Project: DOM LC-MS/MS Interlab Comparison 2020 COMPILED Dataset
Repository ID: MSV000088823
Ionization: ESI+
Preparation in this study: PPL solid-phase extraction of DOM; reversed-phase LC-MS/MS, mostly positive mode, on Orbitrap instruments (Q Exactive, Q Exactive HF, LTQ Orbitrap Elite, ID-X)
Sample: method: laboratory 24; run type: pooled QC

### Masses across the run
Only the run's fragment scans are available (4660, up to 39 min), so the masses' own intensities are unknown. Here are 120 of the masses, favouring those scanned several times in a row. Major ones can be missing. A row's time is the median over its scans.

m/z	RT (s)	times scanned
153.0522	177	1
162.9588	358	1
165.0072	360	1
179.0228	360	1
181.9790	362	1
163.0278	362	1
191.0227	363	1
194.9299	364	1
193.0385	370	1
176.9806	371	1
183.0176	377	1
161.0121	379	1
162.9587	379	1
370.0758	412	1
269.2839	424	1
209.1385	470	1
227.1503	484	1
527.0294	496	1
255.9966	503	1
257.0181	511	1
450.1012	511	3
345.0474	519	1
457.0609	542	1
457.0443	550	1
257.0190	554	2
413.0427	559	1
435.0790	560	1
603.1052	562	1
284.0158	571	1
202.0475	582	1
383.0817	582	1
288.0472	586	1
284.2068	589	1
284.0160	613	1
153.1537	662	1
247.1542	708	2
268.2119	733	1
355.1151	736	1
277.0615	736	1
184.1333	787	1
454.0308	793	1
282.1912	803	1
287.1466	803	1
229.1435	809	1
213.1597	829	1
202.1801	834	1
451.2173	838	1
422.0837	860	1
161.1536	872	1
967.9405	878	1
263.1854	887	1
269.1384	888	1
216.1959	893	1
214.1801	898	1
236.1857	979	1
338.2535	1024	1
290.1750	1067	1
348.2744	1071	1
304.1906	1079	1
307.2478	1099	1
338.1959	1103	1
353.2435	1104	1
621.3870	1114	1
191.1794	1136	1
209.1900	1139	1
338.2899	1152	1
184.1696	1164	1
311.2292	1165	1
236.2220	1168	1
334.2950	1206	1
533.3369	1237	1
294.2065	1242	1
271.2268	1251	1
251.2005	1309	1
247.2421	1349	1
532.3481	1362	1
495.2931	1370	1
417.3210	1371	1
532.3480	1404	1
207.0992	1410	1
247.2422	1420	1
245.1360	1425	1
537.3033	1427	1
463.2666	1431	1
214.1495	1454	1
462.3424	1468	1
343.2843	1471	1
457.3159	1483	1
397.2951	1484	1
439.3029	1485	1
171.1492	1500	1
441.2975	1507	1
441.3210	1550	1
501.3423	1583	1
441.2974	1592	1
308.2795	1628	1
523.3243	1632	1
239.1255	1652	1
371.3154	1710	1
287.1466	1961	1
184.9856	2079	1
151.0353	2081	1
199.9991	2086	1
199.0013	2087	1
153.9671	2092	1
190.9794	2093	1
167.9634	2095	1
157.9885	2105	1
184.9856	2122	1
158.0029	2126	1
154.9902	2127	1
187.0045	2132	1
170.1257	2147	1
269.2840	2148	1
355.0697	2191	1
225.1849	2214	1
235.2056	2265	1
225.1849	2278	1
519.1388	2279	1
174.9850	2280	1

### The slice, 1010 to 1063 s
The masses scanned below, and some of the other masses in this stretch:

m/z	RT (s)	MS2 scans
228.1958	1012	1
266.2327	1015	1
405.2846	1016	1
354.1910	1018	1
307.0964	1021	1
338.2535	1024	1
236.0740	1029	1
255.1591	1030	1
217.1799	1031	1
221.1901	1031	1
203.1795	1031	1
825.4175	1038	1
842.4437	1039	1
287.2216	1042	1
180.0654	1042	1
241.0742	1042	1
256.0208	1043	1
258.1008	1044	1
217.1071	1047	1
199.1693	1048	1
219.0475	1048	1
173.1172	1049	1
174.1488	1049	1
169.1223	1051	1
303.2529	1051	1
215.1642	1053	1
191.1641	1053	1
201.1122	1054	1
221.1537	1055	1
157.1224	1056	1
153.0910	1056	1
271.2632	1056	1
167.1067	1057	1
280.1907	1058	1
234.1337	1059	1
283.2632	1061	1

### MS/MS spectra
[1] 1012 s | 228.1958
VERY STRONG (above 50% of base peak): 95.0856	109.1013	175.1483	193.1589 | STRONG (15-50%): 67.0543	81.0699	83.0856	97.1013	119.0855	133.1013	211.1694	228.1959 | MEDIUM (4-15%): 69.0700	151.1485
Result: Ion formula C13H26NO2+; adduct and structure open. (p = 1.00)

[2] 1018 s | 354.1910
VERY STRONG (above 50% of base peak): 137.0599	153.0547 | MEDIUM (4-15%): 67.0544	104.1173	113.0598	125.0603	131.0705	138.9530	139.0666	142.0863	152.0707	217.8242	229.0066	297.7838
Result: Best ion formula, uncertain: C18H28NO6+. (p = 0.67)

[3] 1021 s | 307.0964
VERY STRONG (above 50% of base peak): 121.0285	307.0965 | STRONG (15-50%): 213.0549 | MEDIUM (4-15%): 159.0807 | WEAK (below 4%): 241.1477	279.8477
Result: Assigned ions: 213.0549 C13H9O3+, 159.0807 C11H11O+, 121.0285 C7H5O2+. Ion formula C19H15O4+; adduct and structure open. (p = 0.99)

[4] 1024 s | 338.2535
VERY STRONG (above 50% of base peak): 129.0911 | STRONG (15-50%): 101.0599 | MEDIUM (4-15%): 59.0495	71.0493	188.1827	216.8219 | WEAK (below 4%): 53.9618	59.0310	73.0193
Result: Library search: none. Ranked ion formulas (unconfirmed): C16H36NO6+ 0.72. The first would be C16H32O6 as [M+NH4]+. If C16H36NO6+: assigned product ions: 129.0911 C7H13O2+, 101.0599 C5H9O2+, 71.0493 C4H7O+, 59.0495 C3H7O+.

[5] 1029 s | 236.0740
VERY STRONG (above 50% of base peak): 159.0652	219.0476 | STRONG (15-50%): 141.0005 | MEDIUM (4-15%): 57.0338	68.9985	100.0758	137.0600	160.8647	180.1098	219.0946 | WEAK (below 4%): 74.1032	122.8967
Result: Ion formula C12H14NO2S+; adduct and structure open. This scan alone may not settle the call. (p = 0.94)

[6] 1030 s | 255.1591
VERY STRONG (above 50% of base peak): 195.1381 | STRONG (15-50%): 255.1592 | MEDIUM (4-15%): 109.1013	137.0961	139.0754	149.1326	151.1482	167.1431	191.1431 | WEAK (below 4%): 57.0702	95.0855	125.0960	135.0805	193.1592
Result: Ion formula C14H23O4+; adduct and structure open. (p = 0.99)

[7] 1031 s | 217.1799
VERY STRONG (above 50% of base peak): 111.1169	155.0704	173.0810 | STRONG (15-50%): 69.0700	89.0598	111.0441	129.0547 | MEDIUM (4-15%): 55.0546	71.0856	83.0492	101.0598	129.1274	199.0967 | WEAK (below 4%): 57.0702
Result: Fragment formulas: 129.1274 C8H17O+, 111.1169 C8H15+, 101.0598 C5H9O2+, 83.0492 C5H7O+, 71.0856 C5H11+, 69.0700 C5H9+. Likely formula C12H24O3 ([M+H]+, ion C12H25O3+).

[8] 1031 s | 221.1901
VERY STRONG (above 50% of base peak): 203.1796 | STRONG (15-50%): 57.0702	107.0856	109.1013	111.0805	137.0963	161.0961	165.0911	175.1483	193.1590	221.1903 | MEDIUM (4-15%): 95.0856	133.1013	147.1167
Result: Likely formula C15H24O ([M+H]+, ion C15H25O+). (p = 0.80).
Chance of each structure for C15H24O [M+H]+:
  b-Caryophyllene oxide, C=C1CCC2OC2(C)CCC2C1CC2(C)C: 0.46
  .alpha.-Cedr-8(15)ene-9-ol, C=C1C(O)CC23CC1C(C)(C)C2CCC3C: 0.03
  other: 0.51

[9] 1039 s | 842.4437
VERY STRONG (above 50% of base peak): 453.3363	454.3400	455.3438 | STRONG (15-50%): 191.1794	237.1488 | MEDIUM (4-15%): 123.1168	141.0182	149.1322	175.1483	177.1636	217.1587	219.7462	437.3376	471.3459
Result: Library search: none. No confident formula. Fragments with one fitting formula: 149.1322 C11H17+, 141.0182 C6H5O4+, 123.1168 C9H15+.

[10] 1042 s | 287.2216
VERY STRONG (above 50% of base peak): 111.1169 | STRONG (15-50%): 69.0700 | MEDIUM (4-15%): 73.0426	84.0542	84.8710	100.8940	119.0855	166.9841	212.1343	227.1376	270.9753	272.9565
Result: Tentatively 2,2,4-Trimethyl-1,3-pentadienol diisobutyrate, CC(C)C(=O)OCC(C)(C)C(OC(=O)C(C)C)C(C)C or a related isomer (C16H30O4, [M+H]+). (p = 0.52).
Chance of each structure for C16H30O4 [M+H]+:
  2,2,4-Trimethyl-1,3-pentadienol diisobutyrate, CC(C)C(=O)OCC(C)(C)C(OC(=O)C(C)C)C(C)C: 0.26
  other: 0.74

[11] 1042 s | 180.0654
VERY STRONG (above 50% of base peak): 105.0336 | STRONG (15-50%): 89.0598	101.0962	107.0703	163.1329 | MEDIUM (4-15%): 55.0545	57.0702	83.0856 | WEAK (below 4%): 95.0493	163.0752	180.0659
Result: Fragment formulas: 105.0336 C7H5O+, 55.0545 C4H7+. Ion formula C9H10NO3+; adduct and structure open.

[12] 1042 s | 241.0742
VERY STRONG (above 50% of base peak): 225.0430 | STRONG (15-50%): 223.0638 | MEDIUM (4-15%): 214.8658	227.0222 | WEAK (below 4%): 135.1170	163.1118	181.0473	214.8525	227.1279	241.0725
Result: Likely siloxane background ion. (p = 0.95)

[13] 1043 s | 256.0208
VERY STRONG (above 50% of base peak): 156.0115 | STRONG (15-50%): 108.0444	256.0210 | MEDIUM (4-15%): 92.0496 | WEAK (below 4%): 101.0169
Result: Tentatively Sulfathiazole, Nc1ccc(S(=O)(=O)Nc2nccs2)cc1 (C9H9N3O2S2, [M+H]+). (p = 0.68).
Chance of each structure for C9H9N3O2S2 [M+H]+:
  Sulfathiazole, Nc1ccc(S(=O)(=O)Nc2nccs2)cc1: 0.68
  other: 0.32

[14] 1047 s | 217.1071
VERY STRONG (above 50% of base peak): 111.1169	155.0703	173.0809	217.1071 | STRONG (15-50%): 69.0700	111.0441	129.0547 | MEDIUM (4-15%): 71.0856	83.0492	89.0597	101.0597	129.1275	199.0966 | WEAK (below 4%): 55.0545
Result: Best ion formula, uncertain: C10H17O5+. (p = 0.82)

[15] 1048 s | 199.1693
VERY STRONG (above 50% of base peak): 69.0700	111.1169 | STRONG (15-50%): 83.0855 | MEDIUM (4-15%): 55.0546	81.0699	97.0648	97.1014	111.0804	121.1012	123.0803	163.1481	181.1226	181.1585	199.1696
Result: Ion formula C12H23O2+; adduct and structure open. (p = 1.00)

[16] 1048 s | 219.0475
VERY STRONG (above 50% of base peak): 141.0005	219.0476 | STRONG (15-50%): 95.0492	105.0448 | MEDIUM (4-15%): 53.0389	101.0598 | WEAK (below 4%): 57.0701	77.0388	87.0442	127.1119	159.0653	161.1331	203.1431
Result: Ion formula C12H11O2S+; adduct and structure open. (p = 1.00)

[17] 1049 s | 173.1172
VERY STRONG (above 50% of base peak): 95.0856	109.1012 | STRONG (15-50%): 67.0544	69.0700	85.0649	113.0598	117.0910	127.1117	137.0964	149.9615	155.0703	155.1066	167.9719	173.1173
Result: Ion formula C9H17O3+; adduct and structure open. (p = 0.99)

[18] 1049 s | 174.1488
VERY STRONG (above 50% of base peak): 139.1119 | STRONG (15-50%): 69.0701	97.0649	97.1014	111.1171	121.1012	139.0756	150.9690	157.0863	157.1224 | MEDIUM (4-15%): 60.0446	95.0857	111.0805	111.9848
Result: Likely formula C9H16O2 ([M+NH4]+, ion C9H20NO2+). (p = 0.96).
Chance of each structure for C9H16O2 [M+NH4]+:
  -Nonanolactone, CCCCCC1CCC(=O)O1: 0.17
  3-Methyl-4-octanolide, CCCCC1OC(=O)CC1C: 0.11
  6-methyl-6-propyloxan-2-one, CCCC1(C)CCCC(=O)O1: 0.07
  6,6-diethyloxan-2-one, CCC1(CC)CCCC(=O)O1: 0.06
  4-methyl-4-pentyloxetan-2-one, CCCCCC1(C)CC(=O)O1: 0.04
  other: 0.55

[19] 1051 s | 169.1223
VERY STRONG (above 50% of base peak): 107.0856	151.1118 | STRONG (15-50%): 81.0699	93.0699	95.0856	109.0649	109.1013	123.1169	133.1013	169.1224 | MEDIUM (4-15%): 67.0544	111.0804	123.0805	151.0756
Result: Peaks explained: 151.1118 C10H15O+, 123.1169 C9H15+, 107.0856 C8H11+. Likely formula C10H16O2 ([M+H]+, ion C10H17O2+). (p = 0.97)

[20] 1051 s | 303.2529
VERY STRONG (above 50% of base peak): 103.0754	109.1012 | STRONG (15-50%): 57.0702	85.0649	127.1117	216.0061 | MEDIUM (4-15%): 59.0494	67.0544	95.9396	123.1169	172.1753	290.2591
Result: Best ion formula, uncertain: C17H35O4+. (p = 0.76)

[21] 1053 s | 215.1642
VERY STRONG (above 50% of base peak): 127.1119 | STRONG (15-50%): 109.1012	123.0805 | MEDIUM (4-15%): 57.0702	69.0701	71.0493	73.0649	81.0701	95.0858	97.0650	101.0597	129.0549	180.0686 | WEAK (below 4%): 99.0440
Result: Likely formula C12H22O3 ([M+H]+, ion C12H23O3+). (p = 0.93)

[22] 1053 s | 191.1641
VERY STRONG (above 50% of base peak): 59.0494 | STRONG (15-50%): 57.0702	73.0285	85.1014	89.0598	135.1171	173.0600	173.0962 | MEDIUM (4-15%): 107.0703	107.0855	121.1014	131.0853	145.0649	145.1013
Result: Likely formula C10H22O3 ([M+H]+, ion C10H23O3+). (p = 0.95)

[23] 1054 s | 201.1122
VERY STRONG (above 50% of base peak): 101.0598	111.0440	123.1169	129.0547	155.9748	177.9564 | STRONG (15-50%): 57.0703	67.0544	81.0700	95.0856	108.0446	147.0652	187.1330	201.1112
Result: Ion formula C10H17O4+; adduct and structure open. (p = 0.99)

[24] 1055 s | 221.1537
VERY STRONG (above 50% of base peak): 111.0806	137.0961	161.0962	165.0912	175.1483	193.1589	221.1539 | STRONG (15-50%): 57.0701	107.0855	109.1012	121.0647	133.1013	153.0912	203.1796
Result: Ion formula C14H21O2+; adduct and structure open. (p = 1.00)

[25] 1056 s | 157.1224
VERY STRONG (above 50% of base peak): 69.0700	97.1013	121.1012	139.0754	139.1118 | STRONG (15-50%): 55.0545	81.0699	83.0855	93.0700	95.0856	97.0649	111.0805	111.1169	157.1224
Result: Likely formula C9H16O2 ([M+H]+, ion C9H17O2+). (p = 0.93).
Chance of each structure for C9H16O2 [M+H]+:
  Delta-nonalactone, CCCCC1CCCC(=O)O1: 0.10
  Allyl hexanoate, C=CCOC(=O)CCCCC: 0.08
  Hept-trans-2-en-1-yl acetate, CCCCC=CCOC(C)=O: 0.06
  8-ethyloxocan-2-one, CCC1CCCCCC(=O)O1: 0.06
  -Nonanolactone, CCCCCC1CCC(=O)O1: 0.05
  other: 0.65

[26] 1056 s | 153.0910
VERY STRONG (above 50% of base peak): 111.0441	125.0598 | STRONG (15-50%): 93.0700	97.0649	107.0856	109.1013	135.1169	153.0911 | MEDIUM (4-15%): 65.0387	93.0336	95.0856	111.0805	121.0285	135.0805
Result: Ion formula C9H13O2+; adduct and structure open. (p = 1.00)

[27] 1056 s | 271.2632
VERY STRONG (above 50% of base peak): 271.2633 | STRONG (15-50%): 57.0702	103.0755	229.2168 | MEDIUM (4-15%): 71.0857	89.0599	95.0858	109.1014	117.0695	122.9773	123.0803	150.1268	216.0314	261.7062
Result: Likely formula C17H34O2 ([M+H]+, ion C17H35O2+). (p = 0.92).
Chance of each structure for C17H34O2 [M+H]+:
  Isopropyl myristate, CCCCCCCCCCCCCC(=O)OC(C)C: 0.36
  tridecyl 2-methylpropanoate, CCCCCCCCCCCCCOC(=O)C(C)C: 0.07
  2-hydroxyheptadecan-4-one, CCCCCCCCCCCCCC(=O)CC(C)O: 0.05
  other: 0.52

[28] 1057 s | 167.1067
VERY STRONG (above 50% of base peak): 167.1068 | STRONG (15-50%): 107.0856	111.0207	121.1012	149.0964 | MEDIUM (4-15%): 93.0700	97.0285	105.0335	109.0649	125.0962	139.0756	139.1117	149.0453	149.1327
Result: Ion formula C10H15O2+; adduct and structure open. Possibly formed in the source. (p = 1.00)

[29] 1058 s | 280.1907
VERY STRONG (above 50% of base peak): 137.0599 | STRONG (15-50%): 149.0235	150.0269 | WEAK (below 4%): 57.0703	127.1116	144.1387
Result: Ion formula C16H26NO3+; adduct and structure open. (p = 1.00)

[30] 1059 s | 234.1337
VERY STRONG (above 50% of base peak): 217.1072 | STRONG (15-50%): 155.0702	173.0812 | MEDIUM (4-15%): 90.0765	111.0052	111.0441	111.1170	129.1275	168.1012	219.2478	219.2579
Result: Fragment formulas: 217.1072 C10H17O5+, 173.0812 C8H13O4+, 155.0702 C8H11O3+, 111.1170 C8H15+. Lactone G (AA-DEG), O=C1CCCCC(=O)OCCOCCO1 or a close isomer (C10H16O5, [M+NH4]+). (p = 0.91).
Chance of each structure for C10H16O5 [M+NH4]+:
  Lactone G (AA-DEG), O=C1CCCCC(=O)OCCOCCO1: 0.44
  other: 0.56

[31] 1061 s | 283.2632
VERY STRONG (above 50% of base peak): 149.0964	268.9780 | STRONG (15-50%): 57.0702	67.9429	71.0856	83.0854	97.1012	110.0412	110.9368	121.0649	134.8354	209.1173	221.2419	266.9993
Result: Best ion formula, uncertain: C18H35O2+.

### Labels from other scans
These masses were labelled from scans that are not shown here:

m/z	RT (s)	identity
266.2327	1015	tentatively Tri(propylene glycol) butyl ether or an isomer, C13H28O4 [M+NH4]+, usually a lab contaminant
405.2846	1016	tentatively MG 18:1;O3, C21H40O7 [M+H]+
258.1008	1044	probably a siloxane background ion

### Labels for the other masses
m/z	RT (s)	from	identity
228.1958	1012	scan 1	C13H26NO2+
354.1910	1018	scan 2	tentatively C18H28NO6+
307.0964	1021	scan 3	C19H15O4+
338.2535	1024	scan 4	not assigned
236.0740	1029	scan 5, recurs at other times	probably C12H14NO2S+ (perhaps background, or a peak's tail)
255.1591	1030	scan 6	C14H23O4+
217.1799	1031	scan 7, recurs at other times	probably C12H24O3 [M+H]+ (perhaps background, or a peak's tail)
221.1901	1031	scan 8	probably C15H24O [M+H]+
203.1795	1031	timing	probably [M+H-H2O]+ of the molecule that gives 221.1901 (C15H24O)
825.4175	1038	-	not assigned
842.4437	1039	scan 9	not assigned
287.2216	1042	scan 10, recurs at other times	tentatively 2,2,4-Trimethyl-1,3-pentadienol diisobutyrate or an isomer, C16H30O4 [M+H]+, usually a lab contaminant (perhaps background, or a peak's tail)
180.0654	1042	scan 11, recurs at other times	probably C9H10NO3+ (perhaps background, or a peak's tail)
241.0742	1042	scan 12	probably a siloxane background ion
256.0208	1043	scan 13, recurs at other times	tentatively Sulfathiazole, C9H9N3O2S2 [M+H]+, often an added standard (perhaps background, or a peak's tail)
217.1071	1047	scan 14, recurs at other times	tentatively C10H17O5+ (perhaps background, or a peak's tail)
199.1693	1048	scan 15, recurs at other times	C12H23O2+ (perhaps background, or a peak's tail)
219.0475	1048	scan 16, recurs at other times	C12H11O2S+ (perhaps background, or a peak's tail)
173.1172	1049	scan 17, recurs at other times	C9H17O3+ (perhaps background, or a peak's tail)
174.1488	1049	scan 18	probably C9H16O2 [M+NH4]+
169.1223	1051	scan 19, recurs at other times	probably C10H16O2 [M+H]+ (perhaps background, or a peak's tail)
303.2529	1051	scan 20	tentatively C17H35O4+
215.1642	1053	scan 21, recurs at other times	probably C12H22O3 [M+H]+ (perhaps background, or a peak's tail)
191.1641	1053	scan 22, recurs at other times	probably C10H22O3 [M+H]+ (perhaps background, or a peak's tail)
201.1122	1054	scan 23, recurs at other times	C10H17O4+ (perhaps background, or a peak's tail)
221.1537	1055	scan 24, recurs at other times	C14H21O2+ (perhaps background, or a peak's tail)
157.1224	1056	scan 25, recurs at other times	probably C9H16O2 [M+H]+ (perhaps background, or a peak's tail)
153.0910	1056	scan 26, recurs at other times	C9H13O2+ (perhaps background, or a peak's tail)
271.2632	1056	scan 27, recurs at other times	probably C17H34O2 [M+H]+ (perhaps background, or a peak's tail)
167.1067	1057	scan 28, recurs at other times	C10H15O2+ (perhaps background, or a peak's tail)
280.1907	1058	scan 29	C16H26NO3+
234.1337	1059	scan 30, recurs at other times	Lactone G (AA-DEG) or an isomer, C10H16O5 [M+NH4]+, usually a lab contaminant (perhaps background, or a peak's tail)
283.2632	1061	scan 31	tentatively C18H35O2+

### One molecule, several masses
- At 1031 s, 2 masses probably come from one molecule, C15H24O: 221.1901 [M+H]+ and 203.1795 [M+H-H2O]+.